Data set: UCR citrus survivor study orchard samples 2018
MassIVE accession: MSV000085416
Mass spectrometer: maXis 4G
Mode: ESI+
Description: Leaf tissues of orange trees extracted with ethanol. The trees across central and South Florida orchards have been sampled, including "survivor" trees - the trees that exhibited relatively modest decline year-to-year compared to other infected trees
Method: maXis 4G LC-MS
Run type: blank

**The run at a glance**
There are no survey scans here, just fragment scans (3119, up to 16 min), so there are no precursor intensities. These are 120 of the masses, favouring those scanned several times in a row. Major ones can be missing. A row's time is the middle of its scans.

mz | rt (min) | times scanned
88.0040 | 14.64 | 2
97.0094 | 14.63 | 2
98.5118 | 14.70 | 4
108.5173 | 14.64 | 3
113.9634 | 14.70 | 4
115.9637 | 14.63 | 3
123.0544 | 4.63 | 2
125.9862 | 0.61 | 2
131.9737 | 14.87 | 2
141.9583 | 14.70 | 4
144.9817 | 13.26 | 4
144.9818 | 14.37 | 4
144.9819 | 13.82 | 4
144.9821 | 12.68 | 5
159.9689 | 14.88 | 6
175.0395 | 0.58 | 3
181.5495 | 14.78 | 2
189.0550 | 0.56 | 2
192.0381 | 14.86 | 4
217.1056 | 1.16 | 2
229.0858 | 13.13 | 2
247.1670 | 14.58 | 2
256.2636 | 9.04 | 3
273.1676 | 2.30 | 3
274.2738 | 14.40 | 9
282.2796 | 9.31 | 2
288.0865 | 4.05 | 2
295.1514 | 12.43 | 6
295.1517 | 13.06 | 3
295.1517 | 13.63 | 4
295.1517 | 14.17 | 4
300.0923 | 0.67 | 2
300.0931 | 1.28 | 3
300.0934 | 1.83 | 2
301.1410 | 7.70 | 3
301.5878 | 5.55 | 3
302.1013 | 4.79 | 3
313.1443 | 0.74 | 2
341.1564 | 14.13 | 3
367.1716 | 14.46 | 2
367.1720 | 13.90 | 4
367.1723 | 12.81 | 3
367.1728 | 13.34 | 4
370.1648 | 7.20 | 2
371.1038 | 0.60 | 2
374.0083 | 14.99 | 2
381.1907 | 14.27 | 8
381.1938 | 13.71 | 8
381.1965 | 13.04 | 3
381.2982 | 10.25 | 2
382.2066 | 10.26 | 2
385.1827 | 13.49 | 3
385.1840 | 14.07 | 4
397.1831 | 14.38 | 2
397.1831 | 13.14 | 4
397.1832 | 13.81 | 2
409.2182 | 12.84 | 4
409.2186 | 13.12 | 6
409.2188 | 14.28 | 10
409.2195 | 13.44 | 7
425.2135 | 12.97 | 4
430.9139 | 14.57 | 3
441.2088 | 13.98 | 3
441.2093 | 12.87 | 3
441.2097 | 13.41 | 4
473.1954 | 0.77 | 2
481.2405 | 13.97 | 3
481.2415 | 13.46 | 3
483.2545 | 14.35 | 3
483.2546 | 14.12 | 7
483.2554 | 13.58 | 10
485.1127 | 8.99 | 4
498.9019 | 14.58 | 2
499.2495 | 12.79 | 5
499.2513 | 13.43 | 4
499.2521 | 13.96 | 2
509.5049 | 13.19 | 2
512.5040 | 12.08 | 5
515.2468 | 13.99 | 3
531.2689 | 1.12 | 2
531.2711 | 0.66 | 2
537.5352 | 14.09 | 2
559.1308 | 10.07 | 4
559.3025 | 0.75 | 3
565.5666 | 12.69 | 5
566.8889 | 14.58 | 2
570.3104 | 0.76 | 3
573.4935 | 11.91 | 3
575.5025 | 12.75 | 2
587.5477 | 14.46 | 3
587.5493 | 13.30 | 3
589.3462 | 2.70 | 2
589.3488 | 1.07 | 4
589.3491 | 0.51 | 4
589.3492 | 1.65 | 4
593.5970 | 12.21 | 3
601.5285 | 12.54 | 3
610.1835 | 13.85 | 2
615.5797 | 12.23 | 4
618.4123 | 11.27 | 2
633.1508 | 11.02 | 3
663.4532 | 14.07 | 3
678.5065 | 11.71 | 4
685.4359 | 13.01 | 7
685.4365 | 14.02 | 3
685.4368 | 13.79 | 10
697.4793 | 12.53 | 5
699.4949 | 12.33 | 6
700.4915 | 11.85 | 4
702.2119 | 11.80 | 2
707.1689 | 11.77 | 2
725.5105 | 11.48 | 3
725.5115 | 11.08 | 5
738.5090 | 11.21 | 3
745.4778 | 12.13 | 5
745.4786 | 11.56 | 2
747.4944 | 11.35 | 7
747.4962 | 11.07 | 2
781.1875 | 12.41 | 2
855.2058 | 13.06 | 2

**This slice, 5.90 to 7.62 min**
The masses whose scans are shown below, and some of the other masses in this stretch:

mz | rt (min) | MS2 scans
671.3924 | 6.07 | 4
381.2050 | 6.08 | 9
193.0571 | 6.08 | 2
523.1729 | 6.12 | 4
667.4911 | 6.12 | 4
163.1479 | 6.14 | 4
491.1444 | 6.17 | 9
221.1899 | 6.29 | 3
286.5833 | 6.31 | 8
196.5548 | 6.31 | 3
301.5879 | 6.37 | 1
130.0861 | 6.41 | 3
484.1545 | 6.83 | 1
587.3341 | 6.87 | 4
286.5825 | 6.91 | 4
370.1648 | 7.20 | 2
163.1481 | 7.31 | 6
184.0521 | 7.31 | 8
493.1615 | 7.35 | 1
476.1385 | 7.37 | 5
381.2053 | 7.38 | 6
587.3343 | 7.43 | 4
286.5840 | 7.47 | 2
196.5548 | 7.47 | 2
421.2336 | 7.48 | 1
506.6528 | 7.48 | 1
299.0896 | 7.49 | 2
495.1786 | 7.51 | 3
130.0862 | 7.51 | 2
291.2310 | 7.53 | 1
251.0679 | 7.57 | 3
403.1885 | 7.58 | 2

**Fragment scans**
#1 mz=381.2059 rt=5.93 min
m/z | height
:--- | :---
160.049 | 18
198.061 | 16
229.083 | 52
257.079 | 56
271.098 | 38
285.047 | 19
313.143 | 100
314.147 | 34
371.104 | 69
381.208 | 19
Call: Tentative composition C24H29O4+. Much of the strong signal is not assigned to this ion.

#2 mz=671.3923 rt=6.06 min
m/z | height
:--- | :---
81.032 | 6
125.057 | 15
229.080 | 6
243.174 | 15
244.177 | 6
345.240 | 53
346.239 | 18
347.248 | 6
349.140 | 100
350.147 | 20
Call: Likely formula C38H50N6O5 ([M+H]+, ion C38H51N6O5+). A better scan would help confirm this. (p = 0.75).
Peaks: 350.147: C15H20N5O5+; 349.140: C18H17N6O2+; 347.248: C24H31N2+; 346.239: C21H32NO3+; 243.174: C17H23O+

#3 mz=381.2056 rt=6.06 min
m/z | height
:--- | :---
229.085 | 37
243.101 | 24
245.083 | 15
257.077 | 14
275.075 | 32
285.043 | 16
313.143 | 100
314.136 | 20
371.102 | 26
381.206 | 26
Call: Tentative composition C24H29O4+.

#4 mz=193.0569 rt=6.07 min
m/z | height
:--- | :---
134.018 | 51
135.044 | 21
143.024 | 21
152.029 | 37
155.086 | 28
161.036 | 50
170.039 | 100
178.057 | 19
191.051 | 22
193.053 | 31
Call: Likely calcium adduct ion: CaC6H17O2S+. (p = 0.60)

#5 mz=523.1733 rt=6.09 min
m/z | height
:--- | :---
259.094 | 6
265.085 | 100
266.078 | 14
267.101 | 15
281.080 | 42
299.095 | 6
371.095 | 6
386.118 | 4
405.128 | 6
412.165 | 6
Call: Tentative composition C30H28NaO7+. A better scan would help confirm this. (p = 0.78).
Peaks: 405.128: C22H22NaO6+; 281.080: C17H13O4+; 267.101: C17H15O3+; 266.078: C13H14O6+•; 265.085: C17H13O3+; 259.094: C13H16NaO4+

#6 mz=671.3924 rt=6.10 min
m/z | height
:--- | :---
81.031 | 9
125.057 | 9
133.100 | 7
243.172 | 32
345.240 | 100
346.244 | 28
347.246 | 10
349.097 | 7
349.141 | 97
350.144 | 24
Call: Tentatively COc1ccc(C23CCC(CN(C(=O)C4CCC(OC(=O)N5CC(O)C5)CC4)c4nccc(-c5cnn(C(C)C)c5)n4)(CC2)CC3)cc1C or a related isomer (C38H50N6O5, [M+H]+). A better scan would help confirm this. (p = 0.51).
Peaks: 349.141: C18H17N6O2+; 349.097: C23H13N2O2+; 345.240: C18H29N6O+; 243.172: C15H21N3+•

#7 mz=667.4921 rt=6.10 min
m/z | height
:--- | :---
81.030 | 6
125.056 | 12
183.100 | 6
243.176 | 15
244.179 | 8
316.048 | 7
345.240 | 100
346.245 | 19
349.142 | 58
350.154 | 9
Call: Tentative composition C40H68NaO6+. A better scan would help confirm this. (p = 0.73).
Peaks: 183.100: C8H16NaO3+; 125.056: C5H10NaO2+

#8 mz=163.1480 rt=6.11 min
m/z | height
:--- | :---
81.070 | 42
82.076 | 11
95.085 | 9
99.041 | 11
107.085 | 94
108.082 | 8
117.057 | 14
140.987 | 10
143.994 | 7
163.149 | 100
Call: Ion formula C12H19+; adduct and structure open. (p = 1.00).
Peaks: 163.149: C12H19+ (precursor); 107.085: C8H11+ loss of C4H8; 95.085: C7H11+ loss of C5H8; 81.070: C6H9+ loss of C6H10

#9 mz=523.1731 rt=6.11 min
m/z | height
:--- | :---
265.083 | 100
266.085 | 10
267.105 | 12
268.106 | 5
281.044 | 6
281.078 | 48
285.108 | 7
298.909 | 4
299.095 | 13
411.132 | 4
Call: Tentative composition C30H28NaO7+. A better scan would help confirm this. (p = 0.78).
Peaks: 285.108: C15H18NaO4+; 281.078: C15H14NaO4+; 281.044: C16H9O5+; 265.083: C15H14NaO3+

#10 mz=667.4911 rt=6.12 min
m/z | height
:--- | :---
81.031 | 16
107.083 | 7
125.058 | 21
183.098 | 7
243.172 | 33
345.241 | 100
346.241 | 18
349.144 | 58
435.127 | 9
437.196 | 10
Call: Tentative composition C40H68NaO6+. (p = 0.57).
Peaks: 243.172: C15H24NaO+; 183.098: C8H16NaO3+; 125.058: C5H10NaO2+; 81.031: C3H6NaO+

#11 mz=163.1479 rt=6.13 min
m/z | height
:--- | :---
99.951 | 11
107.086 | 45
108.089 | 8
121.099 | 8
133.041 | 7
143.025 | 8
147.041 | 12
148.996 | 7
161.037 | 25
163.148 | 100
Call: Tentative composition C12H19+.

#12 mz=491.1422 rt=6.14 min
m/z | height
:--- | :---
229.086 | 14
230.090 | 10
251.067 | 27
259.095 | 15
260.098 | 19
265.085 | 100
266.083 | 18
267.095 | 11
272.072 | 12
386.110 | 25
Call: Candidate ion formulas, none certain: C24H24N2NaO8+ 0.19. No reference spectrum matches.

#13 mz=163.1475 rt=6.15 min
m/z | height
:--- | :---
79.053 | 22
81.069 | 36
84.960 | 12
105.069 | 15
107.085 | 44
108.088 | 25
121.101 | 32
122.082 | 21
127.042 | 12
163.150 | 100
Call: Losses from the precursor: C3H6 to 121.101, C4H8 to 107.085. Low-mass fragments fit 121.101 C9H13+, 107.085 C8H11+, 81.069 C6H9+. Candidate ion formulas, none certain: C12H19+ 0.25. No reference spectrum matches.

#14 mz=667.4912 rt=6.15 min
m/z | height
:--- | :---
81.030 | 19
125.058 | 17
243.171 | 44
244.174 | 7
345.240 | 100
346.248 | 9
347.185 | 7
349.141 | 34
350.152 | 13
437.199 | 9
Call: Tentative composition C40H68NaO6+. A better scan would help confirm this. (p = 0.73).
Peaks: 347.185: C20H27O5+; 345.240: C20H34NaO3+; 243.171: C15H24NaO+; 125.058: C5H10NaO2+; 81.030: C3H6NaO+

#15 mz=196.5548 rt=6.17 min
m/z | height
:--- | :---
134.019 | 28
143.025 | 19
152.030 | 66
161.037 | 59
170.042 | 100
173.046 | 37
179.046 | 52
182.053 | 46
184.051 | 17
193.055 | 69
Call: No confident formula. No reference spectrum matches.

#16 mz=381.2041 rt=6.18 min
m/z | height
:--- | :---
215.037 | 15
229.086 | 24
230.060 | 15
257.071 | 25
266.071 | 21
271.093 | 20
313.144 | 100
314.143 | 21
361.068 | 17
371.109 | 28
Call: Tentative composition C22H30NaO4+.

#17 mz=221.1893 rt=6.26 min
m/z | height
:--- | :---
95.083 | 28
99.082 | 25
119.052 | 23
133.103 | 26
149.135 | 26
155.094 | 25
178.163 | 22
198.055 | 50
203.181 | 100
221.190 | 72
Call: Ion formula C15H25O+; adduct and structure open. A better scan would help confirm this. Much of the strong signal is not assigned to this ion.

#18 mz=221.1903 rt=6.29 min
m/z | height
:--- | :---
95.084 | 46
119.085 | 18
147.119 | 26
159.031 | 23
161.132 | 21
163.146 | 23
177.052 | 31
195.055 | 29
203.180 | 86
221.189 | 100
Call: Ion formula C15H25O+; adduct and structure open. Much of the strong signal is not assigned to this ion.

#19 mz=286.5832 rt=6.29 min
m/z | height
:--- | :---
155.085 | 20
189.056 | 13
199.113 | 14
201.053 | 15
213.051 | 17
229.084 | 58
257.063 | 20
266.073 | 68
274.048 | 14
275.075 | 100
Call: No confident formula. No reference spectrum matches.

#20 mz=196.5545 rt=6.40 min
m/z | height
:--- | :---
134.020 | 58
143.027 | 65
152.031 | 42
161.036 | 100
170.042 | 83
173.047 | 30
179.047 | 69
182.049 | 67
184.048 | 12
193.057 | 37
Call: No confident formula. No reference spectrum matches.

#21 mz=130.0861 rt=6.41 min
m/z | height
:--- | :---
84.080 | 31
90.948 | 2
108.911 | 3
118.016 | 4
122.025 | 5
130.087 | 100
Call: Likely formula C6H11NO2 ([M+H]+, ion C6H12NO2+). (p = 0.97).
Peaks: 130.087: C6H12NO2+ (precursor); 84.080: C5H10N+ loss of CH2O2

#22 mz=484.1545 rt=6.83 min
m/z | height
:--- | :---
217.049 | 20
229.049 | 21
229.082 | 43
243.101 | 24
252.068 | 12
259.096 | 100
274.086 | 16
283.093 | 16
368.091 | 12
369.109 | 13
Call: Candidate ion formulas, none certain: C24H26N3O6S+ 0.09. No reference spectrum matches.

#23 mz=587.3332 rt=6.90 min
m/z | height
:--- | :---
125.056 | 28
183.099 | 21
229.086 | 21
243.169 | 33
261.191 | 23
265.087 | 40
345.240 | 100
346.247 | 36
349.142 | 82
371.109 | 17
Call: No confident formula. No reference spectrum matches.

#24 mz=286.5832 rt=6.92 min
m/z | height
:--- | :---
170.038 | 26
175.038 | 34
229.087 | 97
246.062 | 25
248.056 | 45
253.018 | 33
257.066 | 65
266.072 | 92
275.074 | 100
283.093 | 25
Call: No confident formula. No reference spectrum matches.

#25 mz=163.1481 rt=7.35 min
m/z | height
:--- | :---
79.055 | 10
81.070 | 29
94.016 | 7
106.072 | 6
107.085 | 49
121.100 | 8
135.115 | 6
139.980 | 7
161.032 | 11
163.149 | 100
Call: Ion formula C12H19+; adduct and structure open. A better scan would help confirm this. (p = 0.98).
Peaks: 163.149: C12H19+ (precursor); 107.085: C8H11+ loss of C4H8; 81.070: C6H9+ loss of C6H10; 79.055: C6H7+ loss of C6H12

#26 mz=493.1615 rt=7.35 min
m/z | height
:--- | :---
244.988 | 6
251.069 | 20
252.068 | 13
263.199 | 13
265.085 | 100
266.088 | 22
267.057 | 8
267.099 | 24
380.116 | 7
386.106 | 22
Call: Likely formula C29H26O6 ([M+Na]+, ion C29H26NaO6+). A better scan would help confirm this. (p = 0.76).
Peaks: 267.099: C15H16NaO3+; 265.085: C17H13O3+

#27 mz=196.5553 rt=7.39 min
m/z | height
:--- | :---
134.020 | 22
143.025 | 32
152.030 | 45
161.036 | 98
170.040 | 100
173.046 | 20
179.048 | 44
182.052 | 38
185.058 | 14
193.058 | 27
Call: No confident formula. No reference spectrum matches.

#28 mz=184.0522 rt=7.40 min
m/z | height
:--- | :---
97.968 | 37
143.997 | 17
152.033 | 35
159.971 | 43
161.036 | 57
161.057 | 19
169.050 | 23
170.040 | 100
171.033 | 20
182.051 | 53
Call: No confident formula. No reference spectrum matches.

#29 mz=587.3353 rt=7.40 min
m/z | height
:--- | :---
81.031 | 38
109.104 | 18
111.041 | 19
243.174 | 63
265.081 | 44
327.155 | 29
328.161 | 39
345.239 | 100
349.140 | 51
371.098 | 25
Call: Likely formula C35H48O6 ([M+Na]+, ion C35H48NaO6+). A better scan would help confirm this. (p = 0.82).
Peaks: 349.140: C20H22NaO4+; 345.239: C20H34NaO3+; 327.155: C18H24NaO4+; 243.174: C17H23O+; 111.041: C4H8NaO2+; 81.031: C3H6NaO+

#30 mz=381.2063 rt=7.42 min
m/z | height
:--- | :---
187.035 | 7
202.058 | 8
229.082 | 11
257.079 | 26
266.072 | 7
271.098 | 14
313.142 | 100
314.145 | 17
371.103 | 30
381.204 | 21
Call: Tentative composition C24H29O4+. (p = 0.54).
Peaks: 381.204: C24H29O4+ (precursor); 313.142: C19H21O4+ loss of C5H8

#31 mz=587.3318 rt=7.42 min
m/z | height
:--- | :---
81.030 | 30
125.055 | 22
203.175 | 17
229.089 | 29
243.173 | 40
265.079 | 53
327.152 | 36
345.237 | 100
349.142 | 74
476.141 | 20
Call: Tentative composition C35H48NaO6+. A better scan would help confirm this.

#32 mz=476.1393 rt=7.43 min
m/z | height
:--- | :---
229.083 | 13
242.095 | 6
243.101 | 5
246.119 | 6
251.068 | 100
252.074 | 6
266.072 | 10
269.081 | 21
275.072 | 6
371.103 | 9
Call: No confident formula. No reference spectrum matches.

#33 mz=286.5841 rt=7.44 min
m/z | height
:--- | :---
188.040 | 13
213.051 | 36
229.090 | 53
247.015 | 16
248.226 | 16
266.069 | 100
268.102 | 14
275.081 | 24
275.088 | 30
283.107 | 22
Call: No confident formula. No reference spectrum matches.

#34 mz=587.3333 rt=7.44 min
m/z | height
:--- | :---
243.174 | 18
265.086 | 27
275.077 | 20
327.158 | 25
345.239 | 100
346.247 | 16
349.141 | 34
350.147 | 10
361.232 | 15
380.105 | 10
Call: Likely formula C35H48O6 ([M+Na]+, ion C35H48NaO6+). A better scan would help confirm this. (p = 0.72).
Peaks: 349.141: C20H22NaO4+; 345.239: C20H34NaO3+; 265.086: C17H13O3+; 243.174: C17H23O+

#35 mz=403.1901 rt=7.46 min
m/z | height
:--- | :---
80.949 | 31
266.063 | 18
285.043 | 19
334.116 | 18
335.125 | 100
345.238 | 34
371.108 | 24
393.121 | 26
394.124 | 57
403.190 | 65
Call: No confident formula. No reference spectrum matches.

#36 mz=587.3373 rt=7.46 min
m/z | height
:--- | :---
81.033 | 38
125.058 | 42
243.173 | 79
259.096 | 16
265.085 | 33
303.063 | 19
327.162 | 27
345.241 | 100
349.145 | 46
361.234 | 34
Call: Tentative composition C35H48NaO6+. A better scan would help confirm this. (p = 0.62).
Peaks: 361.234: C20H34NaO4+; 303.063: C17H12NaO4+; 265.085: C17H13O3+; 259.096: C15H15O4+; 243.173: C17H23O+; 81.033: C5H5O+

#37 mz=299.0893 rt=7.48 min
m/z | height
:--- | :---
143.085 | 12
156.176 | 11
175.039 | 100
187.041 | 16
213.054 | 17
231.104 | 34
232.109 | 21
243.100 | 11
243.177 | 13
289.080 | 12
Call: Tentative composition C15H16NaO5+. (p = 0.78).
Peaks: 243.100: C13H16NaO3+ loss of C2O2; 232.109: C14H16O3+•; 213.054: C13H9O3+; 175.039: C10H7O3+; 143.085: C11H11+

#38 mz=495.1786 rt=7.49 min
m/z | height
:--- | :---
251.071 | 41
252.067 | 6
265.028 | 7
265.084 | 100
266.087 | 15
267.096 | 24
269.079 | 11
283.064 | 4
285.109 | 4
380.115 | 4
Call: Candidate ion formulas, none certain: C23H31N2O8S+ 0.08. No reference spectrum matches.

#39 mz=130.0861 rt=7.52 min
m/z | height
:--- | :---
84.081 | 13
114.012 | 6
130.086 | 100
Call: Likely formula C6H11NO2 ([M+H]+, ion C6H12NO2+). A better scan would help confirm this. (p = 0.89).
Peaks: 130.086: C6H12NO2+ (precursor); 84.081: C5H10N+ loss of CH2O2

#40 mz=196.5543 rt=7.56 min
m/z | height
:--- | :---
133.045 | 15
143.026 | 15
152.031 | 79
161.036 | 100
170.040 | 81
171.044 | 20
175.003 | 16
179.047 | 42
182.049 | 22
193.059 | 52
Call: No confident formula. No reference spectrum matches.

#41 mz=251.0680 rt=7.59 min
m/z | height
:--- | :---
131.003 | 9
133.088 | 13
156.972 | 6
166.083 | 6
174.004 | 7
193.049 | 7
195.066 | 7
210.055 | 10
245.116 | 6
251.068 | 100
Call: Tentative composition C9H16O6P+. May be an in-source fragment.

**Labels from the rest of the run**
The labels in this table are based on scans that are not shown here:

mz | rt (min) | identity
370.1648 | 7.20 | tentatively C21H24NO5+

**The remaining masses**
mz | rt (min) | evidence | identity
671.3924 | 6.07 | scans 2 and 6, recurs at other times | tentatively COc1ccc(C23CCC(CN(C(=O)C4CCC(OC(=O)N5CC(O)C5)CC4)c4nccc(-c5cnn(C(C)C)c5)n4)(CC2)CC3)cc1C or an isomer, C38H50N6O5 [M+H]+ (perhaps background, or a peak's tail)
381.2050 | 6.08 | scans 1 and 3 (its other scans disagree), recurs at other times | tentatively C24H29O4+ (the spectrum may be mixed) (perhaps background, or a peak's tail)
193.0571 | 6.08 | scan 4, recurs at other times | probably a calcium adduct ion (perhaps background, or a peak's tail)
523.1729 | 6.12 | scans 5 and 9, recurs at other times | tentatively C30H28NaO7+ (perhaps background, or a peak's tail)
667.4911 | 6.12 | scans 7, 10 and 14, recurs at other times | tentatively C40H68NaO6+ (perhaps background, or a peak's tail)
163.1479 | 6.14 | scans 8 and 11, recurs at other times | C12H19+ (perhaps background, or a peak's tail)
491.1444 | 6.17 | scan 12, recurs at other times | unknown (perhaps background, or a peak's tail)
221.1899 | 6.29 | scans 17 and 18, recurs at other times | probably C15H25O+ (the spectrum may be mixed) (perhaps background, or a peak's tail)
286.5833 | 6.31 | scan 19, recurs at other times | unknown (perhaps background, or a peak's tail)
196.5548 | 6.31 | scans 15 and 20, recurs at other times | unknown (perhaps background, or a peak's tail)
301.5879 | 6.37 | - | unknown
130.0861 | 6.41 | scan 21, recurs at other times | probably C6H11NO2 [M+H]+ (perhaps background, or a peak's tail)
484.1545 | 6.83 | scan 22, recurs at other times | unknown (perhaps background, or a peak's tail)
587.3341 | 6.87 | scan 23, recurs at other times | unknown (perhaps background, or a peak's tail)
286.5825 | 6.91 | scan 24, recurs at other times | unknown (perhaps background, or a peak's tail)
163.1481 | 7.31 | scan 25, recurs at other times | probably C12H19+ (perhaps background, or a peak's tail)
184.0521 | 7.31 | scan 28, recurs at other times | unknown (perhaps background, or a peak's tail)
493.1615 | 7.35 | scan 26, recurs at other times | probably C29H26O6 [M+Na]+ (perhaps background, or a peak's tail)
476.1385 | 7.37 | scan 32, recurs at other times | unknown (perhaps background, or a peak's tail)
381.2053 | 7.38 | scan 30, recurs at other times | tentatively C24H29O4+ (perhaps background, or a peak's tail)
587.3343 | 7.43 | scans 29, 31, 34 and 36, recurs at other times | probably C35H48O6 [M+Na]+ (perhaps background, or a peak's tail)
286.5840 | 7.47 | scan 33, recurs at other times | unknown (perhaps background, or a peak's tail)
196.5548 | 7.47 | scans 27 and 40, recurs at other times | unknown (perhaps background, or a peak's tail)
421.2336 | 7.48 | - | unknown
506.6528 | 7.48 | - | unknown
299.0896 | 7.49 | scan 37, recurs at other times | tentatively C15H16NaO5+ (perhaps background, or a peak's tail)
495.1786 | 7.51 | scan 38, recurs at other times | unknown (perhaps background, or a peak's tail)
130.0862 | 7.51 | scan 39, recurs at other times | probably C6H11NO2 [M+H]+ (perhaps background, or a peak's tail)
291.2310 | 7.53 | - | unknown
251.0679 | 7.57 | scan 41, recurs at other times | tentatively C9H16O6P+ (perhaps background, or a peak's tail)
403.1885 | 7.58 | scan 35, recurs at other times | unknown (perhaps background, or a peak's tail)